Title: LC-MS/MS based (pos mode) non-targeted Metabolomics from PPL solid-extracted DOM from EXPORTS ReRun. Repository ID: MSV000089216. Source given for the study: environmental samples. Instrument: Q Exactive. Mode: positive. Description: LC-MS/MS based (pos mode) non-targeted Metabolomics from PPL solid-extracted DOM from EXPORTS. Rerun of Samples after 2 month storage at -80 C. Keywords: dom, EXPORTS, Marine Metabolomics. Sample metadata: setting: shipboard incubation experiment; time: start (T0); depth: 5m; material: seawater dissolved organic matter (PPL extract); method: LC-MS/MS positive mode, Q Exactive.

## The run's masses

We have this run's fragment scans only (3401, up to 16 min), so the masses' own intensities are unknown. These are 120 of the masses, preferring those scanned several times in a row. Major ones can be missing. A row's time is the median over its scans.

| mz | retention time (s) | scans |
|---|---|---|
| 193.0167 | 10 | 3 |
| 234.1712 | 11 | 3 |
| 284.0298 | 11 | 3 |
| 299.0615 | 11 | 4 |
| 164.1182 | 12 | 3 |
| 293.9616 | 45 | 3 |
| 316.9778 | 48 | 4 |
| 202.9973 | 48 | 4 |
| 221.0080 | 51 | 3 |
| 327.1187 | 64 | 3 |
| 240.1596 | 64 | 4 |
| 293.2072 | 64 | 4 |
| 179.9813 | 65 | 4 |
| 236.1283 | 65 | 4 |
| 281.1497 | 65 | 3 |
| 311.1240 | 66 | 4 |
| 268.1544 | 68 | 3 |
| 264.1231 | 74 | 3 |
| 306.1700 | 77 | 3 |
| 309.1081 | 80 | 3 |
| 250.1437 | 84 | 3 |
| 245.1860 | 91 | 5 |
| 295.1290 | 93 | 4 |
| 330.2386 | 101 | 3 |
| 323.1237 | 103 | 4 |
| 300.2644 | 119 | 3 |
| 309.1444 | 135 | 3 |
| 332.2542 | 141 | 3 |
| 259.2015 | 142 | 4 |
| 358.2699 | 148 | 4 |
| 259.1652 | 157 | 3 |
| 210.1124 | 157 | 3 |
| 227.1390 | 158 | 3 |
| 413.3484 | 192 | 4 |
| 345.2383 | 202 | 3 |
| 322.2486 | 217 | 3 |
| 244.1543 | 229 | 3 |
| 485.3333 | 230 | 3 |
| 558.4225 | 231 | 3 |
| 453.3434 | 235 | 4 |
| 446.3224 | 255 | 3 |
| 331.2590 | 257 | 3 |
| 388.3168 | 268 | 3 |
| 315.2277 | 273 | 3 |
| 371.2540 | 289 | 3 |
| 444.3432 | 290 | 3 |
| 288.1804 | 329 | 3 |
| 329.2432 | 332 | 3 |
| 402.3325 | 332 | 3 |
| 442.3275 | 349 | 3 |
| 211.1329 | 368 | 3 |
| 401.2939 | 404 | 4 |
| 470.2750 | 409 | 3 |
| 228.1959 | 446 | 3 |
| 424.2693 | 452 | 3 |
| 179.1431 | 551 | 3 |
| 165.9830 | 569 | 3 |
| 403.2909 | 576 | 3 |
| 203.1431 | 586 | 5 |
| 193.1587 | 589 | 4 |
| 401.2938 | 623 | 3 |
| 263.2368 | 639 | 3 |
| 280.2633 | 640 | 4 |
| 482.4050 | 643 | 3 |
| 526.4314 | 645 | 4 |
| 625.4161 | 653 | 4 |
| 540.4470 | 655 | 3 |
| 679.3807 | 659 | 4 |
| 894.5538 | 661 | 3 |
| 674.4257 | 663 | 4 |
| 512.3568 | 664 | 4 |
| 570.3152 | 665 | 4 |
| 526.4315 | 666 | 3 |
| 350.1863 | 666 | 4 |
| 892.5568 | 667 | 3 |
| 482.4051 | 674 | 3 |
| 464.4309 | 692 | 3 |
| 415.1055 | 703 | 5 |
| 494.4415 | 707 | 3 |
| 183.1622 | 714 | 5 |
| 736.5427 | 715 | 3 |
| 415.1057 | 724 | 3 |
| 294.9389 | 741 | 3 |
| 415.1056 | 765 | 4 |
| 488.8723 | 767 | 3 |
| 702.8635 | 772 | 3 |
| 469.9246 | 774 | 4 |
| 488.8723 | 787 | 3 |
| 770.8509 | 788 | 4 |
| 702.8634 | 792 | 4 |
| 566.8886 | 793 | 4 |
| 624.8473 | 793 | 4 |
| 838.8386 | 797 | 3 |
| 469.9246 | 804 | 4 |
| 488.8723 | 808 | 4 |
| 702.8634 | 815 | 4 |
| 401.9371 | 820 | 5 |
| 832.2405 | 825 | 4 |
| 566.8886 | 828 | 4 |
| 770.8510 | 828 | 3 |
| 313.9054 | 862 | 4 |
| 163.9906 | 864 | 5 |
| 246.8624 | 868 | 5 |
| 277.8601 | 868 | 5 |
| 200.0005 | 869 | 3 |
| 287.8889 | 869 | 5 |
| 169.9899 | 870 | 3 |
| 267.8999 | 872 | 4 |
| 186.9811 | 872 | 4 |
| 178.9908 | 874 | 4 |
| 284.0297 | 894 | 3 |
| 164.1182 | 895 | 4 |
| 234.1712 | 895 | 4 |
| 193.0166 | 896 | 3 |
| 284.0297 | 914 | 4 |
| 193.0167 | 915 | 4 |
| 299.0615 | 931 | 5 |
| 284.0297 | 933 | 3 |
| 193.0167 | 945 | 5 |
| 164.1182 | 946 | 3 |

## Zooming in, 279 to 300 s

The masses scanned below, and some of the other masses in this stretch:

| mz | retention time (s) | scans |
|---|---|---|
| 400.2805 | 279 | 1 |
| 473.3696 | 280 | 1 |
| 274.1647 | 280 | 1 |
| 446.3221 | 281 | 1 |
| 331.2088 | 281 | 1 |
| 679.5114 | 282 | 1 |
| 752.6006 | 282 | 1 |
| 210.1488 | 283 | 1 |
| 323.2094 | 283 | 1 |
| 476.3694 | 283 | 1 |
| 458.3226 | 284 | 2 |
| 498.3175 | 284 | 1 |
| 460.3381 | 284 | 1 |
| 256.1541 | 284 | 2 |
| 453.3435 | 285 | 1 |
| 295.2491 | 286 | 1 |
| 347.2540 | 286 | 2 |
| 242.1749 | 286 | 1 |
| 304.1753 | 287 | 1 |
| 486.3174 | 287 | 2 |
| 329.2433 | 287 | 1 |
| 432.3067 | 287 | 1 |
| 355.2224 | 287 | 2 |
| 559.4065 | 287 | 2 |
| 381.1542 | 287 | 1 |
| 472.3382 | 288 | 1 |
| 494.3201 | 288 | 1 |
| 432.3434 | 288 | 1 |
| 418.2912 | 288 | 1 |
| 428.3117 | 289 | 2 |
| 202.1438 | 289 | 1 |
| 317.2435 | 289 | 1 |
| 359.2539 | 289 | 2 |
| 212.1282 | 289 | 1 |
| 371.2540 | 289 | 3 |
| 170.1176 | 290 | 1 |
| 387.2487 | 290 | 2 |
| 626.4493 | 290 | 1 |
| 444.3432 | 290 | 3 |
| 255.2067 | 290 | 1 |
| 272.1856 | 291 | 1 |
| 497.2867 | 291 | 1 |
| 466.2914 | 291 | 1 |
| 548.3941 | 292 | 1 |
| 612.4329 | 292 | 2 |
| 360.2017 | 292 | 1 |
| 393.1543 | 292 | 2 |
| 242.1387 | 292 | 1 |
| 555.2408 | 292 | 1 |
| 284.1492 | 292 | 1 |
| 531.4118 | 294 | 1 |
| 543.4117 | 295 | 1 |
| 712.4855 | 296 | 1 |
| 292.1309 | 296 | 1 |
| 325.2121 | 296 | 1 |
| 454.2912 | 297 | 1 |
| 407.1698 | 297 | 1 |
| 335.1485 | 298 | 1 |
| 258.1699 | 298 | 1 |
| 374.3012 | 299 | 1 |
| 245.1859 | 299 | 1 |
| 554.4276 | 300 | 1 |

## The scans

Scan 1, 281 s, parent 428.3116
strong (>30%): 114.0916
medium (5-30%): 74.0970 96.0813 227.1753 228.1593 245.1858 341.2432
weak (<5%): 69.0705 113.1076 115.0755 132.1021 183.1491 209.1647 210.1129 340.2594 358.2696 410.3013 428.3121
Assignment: Ion C22H42N3O5+, likely [M+H]+ of C22H41N3O5; structure open. (p = 0.94). Likely class: Fatty Acyls.
Peak formulas, by exact mass: m/z 74.0970 C4H12N+ | m/z 96.0813 C6H10N+ | m/z 114.0916 C6H12NO+ | m/z 132.1021 C6H14NO2+ | m/z 209.1647 C12H21N2O+ | m/z 227.1753 C12H23N2O2+ | m/z 228.1593 C12H22NO3+ | m/z 245.1858 C12H25N2O3+ (C10H17NO2 lost) | m/z 340.2594 C18H34N3O3+ (C4H8O2 lost) | m/z 428.3121 precursor

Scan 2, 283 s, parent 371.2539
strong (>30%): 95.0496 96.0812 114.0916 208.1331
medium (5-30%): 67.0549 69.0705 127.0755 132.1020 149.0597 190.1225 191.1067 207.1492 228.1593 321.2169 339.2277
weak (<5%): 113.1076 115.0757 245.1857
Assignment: Ion C19H35N2O5+, likely [M+H]+ of C19H34N2O5; structure open. (p = 0.94).
Peak formulas, by exact mass: m/z 67.0549 C5H7+ | m/z 69.0705 C5H9+ | m/z 95.0496 C6H7O+ | m/z 96.0812 C6H10N+ | m/z 113.1076 C6H13N2+ | m/z 114.0916 C6H12NO+ | m/z 127.0755 C7H11O2+ | m/z 132.1020 C6H14NO2+ | m/z 149.0597 C9H9O2+ | m/z 190.1225 C12H16NO+ | m/z 191.1067 C12H15O2+ | m/z 207.1492 C12H19N2O+ (C7H16O4 lost) | m/z 208.1331 C12H18NO2+ (C7H17NO3 lost) | m/z 228.1593 C12H22NO3+ (C7H13NO2 lost) | m/z 339.2277 C18H31N2O4+ (CH4O lost)

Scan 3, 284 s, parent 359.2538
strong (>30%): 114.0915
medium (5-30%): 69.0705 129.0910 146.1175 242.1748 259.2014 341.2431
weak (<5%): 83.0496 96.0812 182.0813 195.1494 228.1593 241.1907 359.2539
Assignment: Composition C18H35N2O5+; not identified further. (p = 1.00).
Peak formulas, by exact mass: m/z 69.0705 C5H9+ | m/z 114.0915 C6H12NO+ | m/z 129.0910 C7H13O2+ | m/z 146.1175 C7H16NO2+ | m/z 242.1748 C13H24NO3+ (C5H11NO2 lost) | m/z 259.2014 C13H27N2O3+ (C5H8O2 lost) | m/z 359.2539 precursor

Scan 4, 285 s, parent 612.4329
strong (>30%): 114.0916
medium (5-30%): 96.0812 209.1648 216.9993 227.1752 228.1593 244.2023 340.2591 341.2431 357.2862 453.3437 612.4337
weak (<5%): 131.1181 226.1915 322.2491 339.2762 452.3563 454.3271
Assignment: Ion C31H58N5O7+, likely [M+H]+ of C31H57N5O7; structure open. (p = 0.98).
Possible structures for C31H57N5O7 [M+H]+ (probability): COC(=O)CCCCC(=O)NCCCCCC(=O)NCCCCCC(=O)NCCCCCC(=O)NCCCCCC(N)=O (in silico), p=0.10 | something else, p=0.90
Peak formulas, by exact mass: m/z 96.0812 C6H10N+ | m/z 114.0916 C6H12NO+ | m/z 131.1181 C6H15N2O+ | m/z 209.1648 C12H21N2O+ | m/z 226.1915 C12H24N3O+ | m/z 227.1752 C12H23N2O2+ | m/z 228.1593 C12H22NO3+ | m/z 244.2023 C12H26N3O2+ | m/z 339.2762 C18H35N4O2+ | m/z 357.2862 C18H37N4O3+ | m/z 453.3437 C24H45N4O4+ (C7H13NO3 lost) | m/z 612.4337 precursor

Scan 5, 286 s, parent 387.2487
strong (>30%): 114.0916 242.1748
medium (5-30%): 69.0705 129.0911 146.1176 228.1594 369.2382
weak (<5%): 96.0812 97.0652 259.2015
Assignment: Ion C19H35N2O6+, likely [M+H]+ of C19H34N2O6; structure open. (p = 1.00).
Possible structures for C19H34N2O6 [M+H]+ (probability): COC(=O)CCCCCNC(=O)CCCCCNC(=O)CCCCC(=O)O (in silico), p=0.16 | something else, p=0.84
Peak formulas, by exact mass: m/z 69.0705 C5H9+ | m/z 96.0812 C6H10N+ | m/z 114.0916 C6H12NO+ | m/z 129.0911 C7H13O2+ | m/z 146.1176 C7H16NO2+ | m/z 228.1594 C12H22NO3+ (C7H13NO3 lost) | m/z 242.1748 C13H24NO3+ (C6H11NO3 lost) | m/z 259.2015 C13H27N2O3+ (C6H8O3 lost) | m/z 369.2382 C19H33N2O5+ (H2O lost)

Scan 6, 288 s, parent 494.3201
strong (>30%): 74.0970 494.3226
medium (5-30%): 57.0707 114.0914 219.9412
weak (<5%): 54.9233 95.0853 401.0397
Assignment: Ion C24H45N3NaO6+, likely [M+Na]+ of C24H45N3O6; structure open. This ion alone may not settle the call. (p = 0.92).
Peak formulas, by exact mass: m/z 57.0707 C4H9+ | m/z 74.0970 C4H12N+ | m/z 114.0914 C6H12NO+ | m/z 494.3226 precursor

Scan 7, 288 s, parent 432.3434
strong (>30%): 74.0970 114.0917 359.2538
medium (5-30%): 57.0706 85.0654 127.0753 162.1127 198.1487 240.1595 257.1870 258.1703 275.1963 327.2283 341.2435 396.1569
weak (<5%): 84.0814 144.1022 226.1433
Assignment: Tentative formulas, best first: C22H46N3O5+ 0.27. Low-mass fragments fit 162.1127 C7H16NO3+, 127.0753 C7H11O2+, 114.0917 C6H12NO+, 85.0654 C5H9O+, 74.0970 C4H12N+, 57.0706 C4H9+.

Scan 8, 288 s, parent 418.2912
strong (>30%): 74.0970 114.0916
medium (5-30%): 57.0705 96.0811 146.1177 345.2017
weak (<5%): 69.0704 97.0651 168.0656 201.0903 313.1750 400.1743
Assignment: Tentative composition C20H40N3O6+. This ion alone may not settle the call. (p = 0.51).
Peak formulas, by exact mass: m/z 57.0705 C4H9+ | m/z 74.0970 C4H12N+ | m/z 96.0811 C6H10N+ | m/z 114.0916 C6H12NO+ | m/z 146.1177 C7H16NO2+ | m/z 168.0656 C8H10NO3+

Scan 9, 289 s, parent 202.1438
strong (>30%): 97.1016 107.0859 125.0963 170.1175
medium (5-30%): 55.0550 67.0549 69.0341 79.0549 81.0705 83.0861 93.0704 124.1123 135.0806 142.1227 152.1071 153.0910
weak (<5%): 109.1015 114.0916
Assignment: Ion C10H20NO3+, likely [M+H]+ of C10H19NO3; structure open. (p = 0.99).
Possible structures for C10H19NO3 [M+H]+ (probability): methyl 9-amino-9-oxononanoate, COC(=O)CCCCCCCC(N)=O, p=0.42 | 10-amino-10-oxodecanoic acid, NC(=O)CCCCCCCCC(=O)O, p=0.03 | 8-amino-3,6-dimethyl-8-oxooctanoic acid, CC(CCC(C)CC(=O)O)CC(N)=O, p=0.03 | something else, p=0.52
Peak formulas, by exact mass: m/z 55.0550 C4H7+ (C6H13NO3 lost) | m/z 67.0549 C5H7+ (C5H13NO3 lost) | m/z 69.0341 C4H5O+ (C6H15NO2 lost) | m/z 79.0549 C6H7+ | m/z 81.0705 C6H9+ (C4H11NO3 lost) | m/z 83.0861 C6H11+ (C4H9NO3 lost) | m/z 93.0704 C7H9+ | m/z 97.1016 C7H13+ (C3H7NO3 lost) | m/z 107.0859 C8H11+ | m/z 114.0916 C6H12NO+ (C4H8O2 lost) | m/z 124.1123 C8H14N+ (C2H6O3 lost) | m/z 125.0963 C8H13O+ (C2H7NO2 lost) | m/z 135.0806 C9H11O+ | m/z 142.1227 C8H16NO+ (C2H4O2 lost) | m/z 152.1071 C9H14NO+ | m/z 153.0910 C9H13O2+ | m/z 170.1175 C9H16NO2+ (CH4O lost)

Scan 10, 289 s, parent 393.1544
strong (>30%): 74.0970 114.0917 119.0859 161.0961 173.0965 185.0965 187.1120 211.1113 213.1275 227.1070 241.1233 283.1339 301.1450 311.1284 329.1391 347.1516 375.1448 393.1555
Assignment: Ion C20H25O8+, likely [M+H]+ of C20H24O8; structure open. (p = 0.91).
Peak formulas, by exact mass: m/z 119.0859 C9H11+ | m/z 161.0961 C11H13O+ | m/z 173.0965 C12H13O+ | m/z 185.0965 C13H13O+ | m/z 187.1120 C13H15O+ | m/z 213.1275 C15H17O+ (C5H8O7 lost) | m/z 227.1070 C15H15O2+ (C5H10O6 lost) | m/z 241.1233 C16H17O2+ (C4H8O6 lost) | m/z 283.1339 C18H19O3+ (C2H6O5 lost) | m/z 301.1450 C18H21O4+ (C2H4O4 lost) | m/z 311.1284 C19H19O4+ | m/z 329.1391 C19H21O5+ (CH2O2 + H2O lost) | m/z 375.1448 C20H23O7+ (H2O lost) | m/z 393.1555 precursor

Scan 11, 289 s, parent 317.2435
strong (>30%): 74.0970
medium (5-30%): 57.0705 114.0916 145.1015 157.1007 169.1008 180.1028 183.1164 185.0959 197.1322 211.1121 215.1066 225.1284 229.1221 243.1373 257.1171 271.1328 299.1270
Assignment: Tentative formulas, best first: C16H33N2O4+ 0.16. Low-mass fragments fit 114.0916 C6H12NO+, 74.0970 C4H12N+, 57.0705 C4H9+.

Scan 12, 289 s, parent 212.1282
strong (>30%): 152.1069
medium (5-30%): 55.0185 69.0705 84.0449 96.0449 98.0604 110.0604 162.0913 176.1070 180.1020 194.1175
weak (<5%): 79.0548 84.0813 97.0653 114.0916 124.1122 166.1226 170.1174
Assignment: Composition C11H18NO3+; not identified further. (p = 1.00).
Peak formulas, by exact mass: m/z 55.0185 C3H3O+ (C8H15NO2 lost) | m/z 69.0705 C5H9+ (C6H9NO3 lost) | m/z 84.0449 C4H6NO+ (C7H12O2 lost) | m/z 96.0449 C5H6NO+ (C6H12O2 lost) | m/z 97.0653 C6H9O+ (C5H9NO2 lost) | m/z 98.0604 C5H8NO+ (C6H10O2 lost) | m/z 110.0604 C6H8NO+ (C5H10O2 lost) | m/z 152.1069 C9H14NO+ (C2H4O2 lost) | m/z 162.0913 C10H12NO+ | m/z 166.1226 C10H16NO+ (CH2O2 lost) | m/z 170.1174 C9H16NO2+ (C2H2O lost) | m/z 176.1070 C11H14NO+ (2 H2O lost) | m/z 180.1020 C10H14NO2+ (CH4O lost) | m/z 194.1175 C11H16NO2+ (H2O lost)

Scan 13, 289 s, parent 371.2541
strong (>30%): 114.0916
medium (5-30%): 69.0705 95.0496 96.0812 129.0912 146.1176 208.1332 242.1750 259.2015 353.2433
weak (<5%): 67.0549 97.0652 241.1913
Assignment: Ion C19H35N2O5+, likely [M+H]+ of C19H34N2O5; structure open. (p = 0.90).
Peak formulas, by exact mass: m/z 67.0549 C5H7+ | m/z 69.0705 C5H9+ | m/z 95.0496 C6H7O+ | m/z 96.0812 C6H10N+ | m/z 114.0916 C6H12NO+ | m/z 129.0912 C7H13O2+ | m/z 146.1176 C7H16NO2+ | m/z 208.1332 C12H18NO2+ (C7H17NO3 lost) | m/z 242.1750 C13H24NO3+ (C6H11NO2 lost) | m/z 259.2015 C13H27N2O3+ (C6H8O2 lost) | m/z 353.2433 C19H33N2O4+ (H2O lost)

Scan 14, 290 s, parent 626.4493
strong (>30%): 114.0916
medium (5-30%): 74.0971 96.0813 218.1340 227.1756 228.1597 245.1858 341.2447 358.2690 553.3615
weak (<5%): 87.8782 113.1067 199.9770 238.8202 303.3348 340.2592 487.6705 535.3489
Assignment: Low-mass fragments fit 114.0916 C6H12NO+, 96.0813 C6H10N+, 74.0971 C4H12N+.

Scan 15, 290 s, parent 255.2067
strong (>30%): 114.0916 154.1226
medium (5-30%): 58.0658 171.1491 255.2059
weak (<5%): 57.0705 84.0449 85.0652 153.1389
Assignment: Composition C14H27N2O2+; not identified further. (p = 1.00). Likely class: Fatty Acyls.
Peak formulas, by exact mass: m/z 57.0705 C4H9+ (C10H18N2O2 lost) | m/z 58.0658 C3H8N+ (C11H19NO2 lost) | m/z 114.0916 C6H12NO+ (C8H15NO lost) | m/z 153.1389 C9H17N2+ (C5H10O2 lost) | m/z 154.1226 C9H16NO+ (C5H11NO lost) | m/z 171.1491 C9H19N2O+ (C5H8O lost) | m/z 255.2059 precursor

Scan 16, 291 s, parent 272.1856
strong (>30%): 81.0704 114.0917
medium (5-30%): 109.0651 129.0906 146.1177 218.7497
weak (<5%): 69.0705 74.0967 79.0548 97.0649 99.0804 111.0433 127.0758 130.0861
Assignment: Composition C14H26NO4+; not identified further. (p = 0.98).
Peak formulas, by exact mass: m/z 81.0704 C6H9+ (C8H17NO4 lost) | m/z 109.0651 C7H9O+ (C7H17NO3 lost) | m/z 114.0917 C6H12NO+ (C8H14O3 lost) | m/z 129.0906 C7H13O2+ (C7H13NO2 lost) | m/z 146.1177 C7H16NO2+ (C7H10O2 lost)

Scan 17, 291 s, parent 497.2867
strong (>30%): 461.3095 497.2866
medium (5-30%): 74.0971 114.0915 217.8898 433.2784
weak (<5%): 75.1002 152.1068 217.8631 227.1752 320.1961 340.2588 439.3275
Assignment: Low-mass fragments fit 114.0915 C6H12NO+, 74.0971 C4H12N+.

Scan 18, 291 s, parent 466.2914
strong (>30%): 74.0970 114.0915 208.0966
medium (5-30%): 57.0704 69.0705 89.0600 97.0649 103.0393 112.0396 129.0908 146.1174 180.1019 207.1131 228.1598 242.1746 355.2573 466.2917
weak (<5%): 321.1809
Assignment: Low-mass fragments fit 146.1174 C7H16NO2+, 129.0908 C7H13O2+, 114.0915 C6H12NO+, 112.0396 C5H6NO2+, 103.0393 C4H7O3+, 97.0649 C6H9O+, 89.0600 C4H9O2+, 74.0970 C4H12N+, 69.0705 C5H9+, 57.0704 C4H9+.

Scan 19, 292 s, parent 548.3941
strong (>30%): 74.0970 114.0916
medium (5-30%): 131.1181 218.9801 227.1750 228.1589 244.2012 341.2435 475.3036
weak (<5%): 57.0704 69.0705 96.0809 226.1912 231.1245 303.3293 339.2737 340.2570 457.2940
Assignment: Low-mass fragments fit 131.1181 C6H15N2O+, 114.0916 C6H12NO+, 74.0970 C4H12N+.

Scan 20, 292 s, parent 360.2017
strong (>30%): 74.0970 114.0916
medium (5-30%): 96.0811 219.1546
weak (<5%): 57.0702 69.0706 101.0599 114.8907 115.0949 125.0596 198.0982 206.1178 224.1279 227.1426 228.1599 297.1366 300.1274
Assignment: Tentative formulas, best first: C17H30NO7+ 0.83. Low-mass fragments fit 114.0916 C6H12NO+, 96.0811 C6H10N+, 74.0970 C4H12N+.

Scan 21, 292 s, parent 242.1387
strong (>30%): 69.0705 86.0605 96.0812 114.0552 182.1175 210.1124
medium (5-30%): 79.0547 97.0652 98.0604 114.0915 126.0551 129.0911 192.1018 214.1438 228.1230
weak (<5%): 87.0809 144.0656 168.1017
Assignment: Composition C12H20NO4+; not identified further. (p = 1.00).
Peak formulas, by exact mass: m/z 69.0705 C5H9+ (C7H11NO4 lost) | m/z 79.0547 C6H7+ (C6H13NO4 lost) | m/z 86.0605 C4H8NO+ (C8H12O3 lost) | m/z 87.0809 C5H11O+ (C7H9NO3 lost) | m/z 96.0812 C6H10N+ (C6H10O4 lost) | m/z 97.0652 C6H9O+ (C6H11NO3 lost) | m/z 98.0604 C5H8NO+ (C7H12O3 lost) | m/z 114.0552 C5H8NO2+ (C7H12O2 lost) | m/z 114.0915 C6H12NO+ (C6H8O3 lost) | m/z 126.0551 C6H8NO2+ (C6H12O2 lost) | m/z 129.0911 C7H13O2+ (C5H7NO2 lost) | m/z 168.1017 C9H14NO2+ (C3H6O2 lost) | m/z 182.1175 C10H16NO2+ (C2H4O2 lost) | m/z 192.1018 C11H14NO2+ | m/z 210.1124 C11H16NO3+ (CH4O lost) | m/z 214.1438 C11H20NO3+ (CO lost) | m/z 228.1230 C11H18NO4+ (CH2 lost)

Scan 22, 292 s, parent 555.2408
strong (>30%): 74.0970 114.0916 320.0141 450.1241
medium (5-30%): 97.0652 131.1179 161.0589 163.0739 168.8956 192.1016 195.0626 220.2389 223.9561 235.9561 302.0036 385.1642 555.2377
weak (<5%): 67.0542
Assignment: Low-mass fragments fit 131.1179 C6H15N2O+, 114.0916 C6H12NO+, 97.0652 C6H9O+, 74.0970 C4H12N+.

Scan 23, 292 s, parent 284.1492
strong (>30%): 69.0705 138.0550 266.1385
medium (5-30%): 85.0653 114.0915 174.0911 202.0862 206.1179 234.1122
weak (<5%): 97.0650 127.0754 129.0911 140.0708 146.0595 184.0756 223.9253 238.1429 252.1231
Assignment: Composition C14H22NO5+; not identified further. (p = 0.99).
Peak formulas, by exact mass: m/z 69.0705 C5H9+ | m/z 85.0653 C5H9O+ (C9H13NO4 lost) | m/z 114.0915 C6H12NO+ (C8H10O4 lost) | m/z 127.0754 C7H11O2+ (C7H11NO3 lost) | m/z 138.0550 C7H8NO2+ (C7H14O3 lost) | m/z 174.0911 C11H12NO+ | m/z 202.0862 C12H12NO2+ | m/z 206.1179 C12H16NO2+ (C2H6O3 lost) | m/z 234.1122 C13H16NO3+ | m/z 266.1385 C14H20NO4+ (H2O lost)

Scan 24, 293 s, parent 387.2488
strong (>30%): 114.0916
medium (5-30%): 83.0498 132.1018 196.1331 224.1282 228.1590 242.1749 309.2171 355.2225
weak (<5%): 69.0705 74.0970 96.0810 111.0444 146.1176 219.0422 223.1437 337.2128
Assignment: Ion C19H35N2O6+, likely [M+H]+ of C19H34N2O6; structure open. (p = 0.99).
Peak formulas, by exact mass: m/z 69.0705 C5H9+ | m/z 74.0970 C4H12N+ | m/z 83.0498 C5H7O+ | m/z 96.0810 C6H10N+ | m/z 114.0916 C6H12NO+ | m/z 132.1018 C6H14NO2+ | m/z 196.1331 C11H18NO2+ (C8H17NO4 lost) | m/z 224.1282 C12H18NO3+ (C7H17NO3 lost) | m/z 242.1749 C13H24NO3+ (C6H11NO3 lost) | m/z 309.2171 C17H29N2O3+ (C2H6O3 lost)

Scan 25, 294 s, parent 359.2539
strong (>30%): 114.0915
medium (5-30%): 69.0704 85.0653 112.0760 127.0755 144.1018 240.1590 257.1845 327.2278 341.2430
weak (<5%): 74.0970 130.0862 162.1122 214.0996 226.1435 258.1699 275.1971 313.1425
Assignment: Ion C18H35N2O5+, likely [M+H]+ of C18H34N2O5; structure open. (p = 0.96).
Peak formulas, by exact mass: m/z 69.0704 C5H9+ | m/z 85.0653 C5H9O+ | m/z 112.0760 C6H10NO+ | m/z 114.0915 C6H12NO+ | m/z 127.0755 C7H11O2+ | m/z 144.1018 C7H14NO2+ | m/z 226.1435 C12H20NO3+ (C6H15NO2 lost) | m/z 327.2278 C17H31N2O4+ (CH4O lost)

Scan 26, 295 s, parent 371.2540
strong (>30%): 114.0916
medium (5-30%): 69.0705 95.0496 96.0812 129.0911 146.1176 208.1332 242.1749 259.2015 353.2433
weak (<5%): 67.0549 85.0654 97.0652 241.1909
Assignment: Ion C19H35N2O5+, likely [M+H]+ of C19H34N2O5; structure open. (p = 0.90).
Peak formulas, by exact mass: m/z 67.0549 C5H7+ | m/z 69.0705 C5H9+ | m/z 95.0496 C6H7O+ | m/z 96.0812 C6H10N+ | m/z 114.0916 C6H12NO+ | m/z 129.0911 C7H13O2+ | m/z 146.1176 C7H16NO2+ | m/z 208.1332 C12H18NO2+ (C7H17NO3 lost) | m/z 242.1749 C13H24NO3+ (C6H11NO2 lost) | m/z 259.2015 C13H27N2O3+ (C6H8O2 lost) | m/z 353.2433 C19H33N2O4+ (H2O lost)

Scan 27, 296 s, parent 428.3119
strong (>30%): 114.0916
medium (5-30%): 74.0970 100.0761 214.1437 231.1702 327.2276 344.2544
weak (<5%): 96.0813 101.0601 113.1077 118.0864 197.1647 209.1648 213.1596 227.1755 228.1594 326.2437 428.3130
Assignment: Ion C22H42N3O5+, likely [M+H]+ of C22H41N3O5; structure open. (p = 0.93).
Peak formulas, by exact mass: m/z 74.0970 C4H12N+ | m/z 96.0813 C6H10N+ | m/z 100.0761 C5H10NO+ | m/z 114.0916 C6H12NO+ | m/z 213.1596 C11H21N2O2+ | m/z 214.1437 C11H20NO3+ | m/z 227.1755 C12H23N2O2+ | m/z 228.1594 C12H22NO3+ | m/z 231.1702 C11H23N2O3+ (C11H19NO2 lost) | m/z 326.2437 C17H32N3O3+ (C5H10O2 lost) | m/z 344.2544 C17H34N3O4+ (C5H8O lost) | m/z 428.3130 precursor

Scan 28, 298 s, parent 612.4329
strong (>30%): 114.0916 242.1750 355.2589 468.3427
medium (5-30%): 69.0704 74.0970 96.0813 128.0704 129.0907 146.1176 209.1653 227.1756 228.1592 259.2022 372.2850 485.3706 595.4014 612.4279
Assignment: Ion C31H58N5O7+, likely [M+H]+ of C31H57N5O7; structure open. (p = 0.86).
Peak formulas, by exact mass: m/z 69.0704 C5H9+ | m/z 74.0970 C4H12N+ | m/z 96.0813 C6H10N+ | m/z 114.0916 C6H12NO+ | m/z 128.0704 C6H10NO2+ | m/z 129.0907 C7H13O2+ | m/z 146.1176 C7H16NO2+ | m/z 209.1653 C12H21N2O+ | m/z 227.1756 C12H23N2O2+ | m/z 228.1592 C12H22NO3+ | m/z 242.1750 C13H24NO3+ | m/z 259.2022 C13H27N2O3+ | m/z 485.3706 C25H49N4O5+ (C6H9NO2 lost) | m/z 612.4279 precursor

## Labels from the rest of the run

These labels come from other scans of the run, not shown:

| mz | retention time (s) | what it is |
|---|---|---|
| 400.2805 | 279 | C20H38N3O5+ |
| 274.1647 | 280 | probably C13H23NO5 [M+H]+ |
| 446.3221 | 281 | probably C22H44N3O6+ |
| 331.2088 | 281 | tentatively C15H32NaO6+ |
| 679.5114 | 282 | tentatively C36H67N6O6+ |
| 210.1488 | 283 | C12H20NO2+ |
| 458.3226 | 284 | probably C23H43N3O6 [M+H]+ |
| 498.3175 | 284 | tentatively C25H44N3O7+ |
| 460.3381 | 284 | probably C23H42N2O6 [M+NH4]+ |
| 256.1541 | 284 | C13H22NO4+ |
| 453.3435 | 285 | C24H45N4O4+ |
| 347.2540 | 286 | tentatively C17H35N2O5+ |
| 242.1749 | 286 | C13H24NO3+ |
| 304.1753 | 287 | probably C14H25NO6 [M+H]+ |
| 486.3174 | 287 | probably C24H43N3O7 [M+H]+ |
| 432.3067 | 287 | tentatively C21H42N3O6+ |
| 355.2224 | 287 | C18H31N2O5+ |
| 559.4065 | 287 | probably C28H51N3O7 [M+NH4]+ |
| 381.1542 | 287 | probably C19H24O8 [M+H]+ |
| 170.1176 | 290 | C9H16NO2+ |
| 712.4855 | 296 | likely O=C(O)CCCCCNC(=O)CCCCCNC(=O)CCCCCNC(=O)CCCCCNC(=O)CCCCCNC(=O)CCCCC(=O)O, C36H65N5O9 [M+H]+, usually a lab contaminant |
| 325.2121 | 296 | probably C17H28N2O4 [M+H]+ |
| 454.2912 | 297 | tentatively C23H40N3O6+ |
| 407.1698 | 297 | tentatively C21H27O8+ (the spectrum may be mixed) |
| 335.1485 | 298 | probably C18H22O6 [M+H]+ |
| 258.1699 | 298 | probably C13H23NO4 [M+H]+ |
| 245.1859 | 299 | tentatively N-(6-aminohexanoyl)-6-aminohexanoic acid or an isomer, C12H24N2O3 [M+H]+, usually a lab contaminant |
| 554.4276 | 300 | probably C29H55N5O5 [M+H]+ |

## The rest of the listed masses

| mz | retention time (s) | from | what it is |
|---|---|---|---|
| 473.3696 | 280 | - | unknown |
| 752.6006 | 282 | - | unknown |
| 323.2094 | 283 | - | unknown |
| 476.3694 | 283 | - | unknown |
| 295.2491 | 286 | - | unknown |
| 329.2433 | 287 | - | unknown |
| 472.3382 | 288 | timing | probably [M+H]+ of the molecule that gives 494.3201 (C24H45N3O6) |
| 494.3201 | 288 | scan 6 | probably C24H45N3O6 [M+Na]+ |
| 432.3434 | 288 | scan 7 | unknown |
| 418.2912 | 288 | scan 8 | tentatively C20H40N3O6+ |
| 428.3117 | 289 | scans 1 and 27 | probably C22H41N3O5 [M+H]+ |
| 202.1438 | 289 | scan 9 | probably C10H19NO3 [M+H]+ |
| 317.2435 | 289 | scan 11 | unknown |
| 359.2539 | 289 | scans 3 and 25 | probably C18H34N2O5 [M+H]+ |
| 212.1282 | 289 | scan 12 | C11H18NO3+ |
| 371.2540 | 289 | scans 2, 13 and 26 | probably C19H34N2O5 [M+H]+ |
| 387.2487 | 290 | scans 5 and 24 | probably C19H34N2O6 [M+H]+ |
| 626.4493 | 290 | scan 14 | unknown |
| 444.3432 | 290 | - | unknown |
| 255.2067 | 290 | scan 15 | C14H27N2O2+ |
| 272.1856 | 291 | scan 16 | C14H26NO4+ |
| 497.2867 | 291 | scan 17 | unknown |
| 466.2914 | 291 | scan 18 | unknown |
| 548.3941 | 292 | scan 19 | unknown |
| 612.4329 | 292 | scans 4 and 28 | probably C31H57N5O7 [M+H]+ |
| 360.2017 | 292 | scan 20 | unknown |
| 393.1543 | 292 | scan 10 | probably C20H24O8 [M+H]+ |
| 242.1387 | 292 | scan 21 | C12H20NO4+ |
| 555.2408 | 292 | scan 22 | unknown |
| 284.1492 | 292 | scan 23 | C14H22NO5+ |
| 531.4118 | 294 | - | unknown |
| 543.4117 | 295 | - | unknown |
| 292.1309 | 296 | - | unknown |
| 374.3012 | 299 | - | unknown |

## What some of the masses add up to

- At 288 s, 2 masses probably come from one molecule, C24H45N3O6: 494.3201 [M+Na]+ and 472.3382 [M+H]+.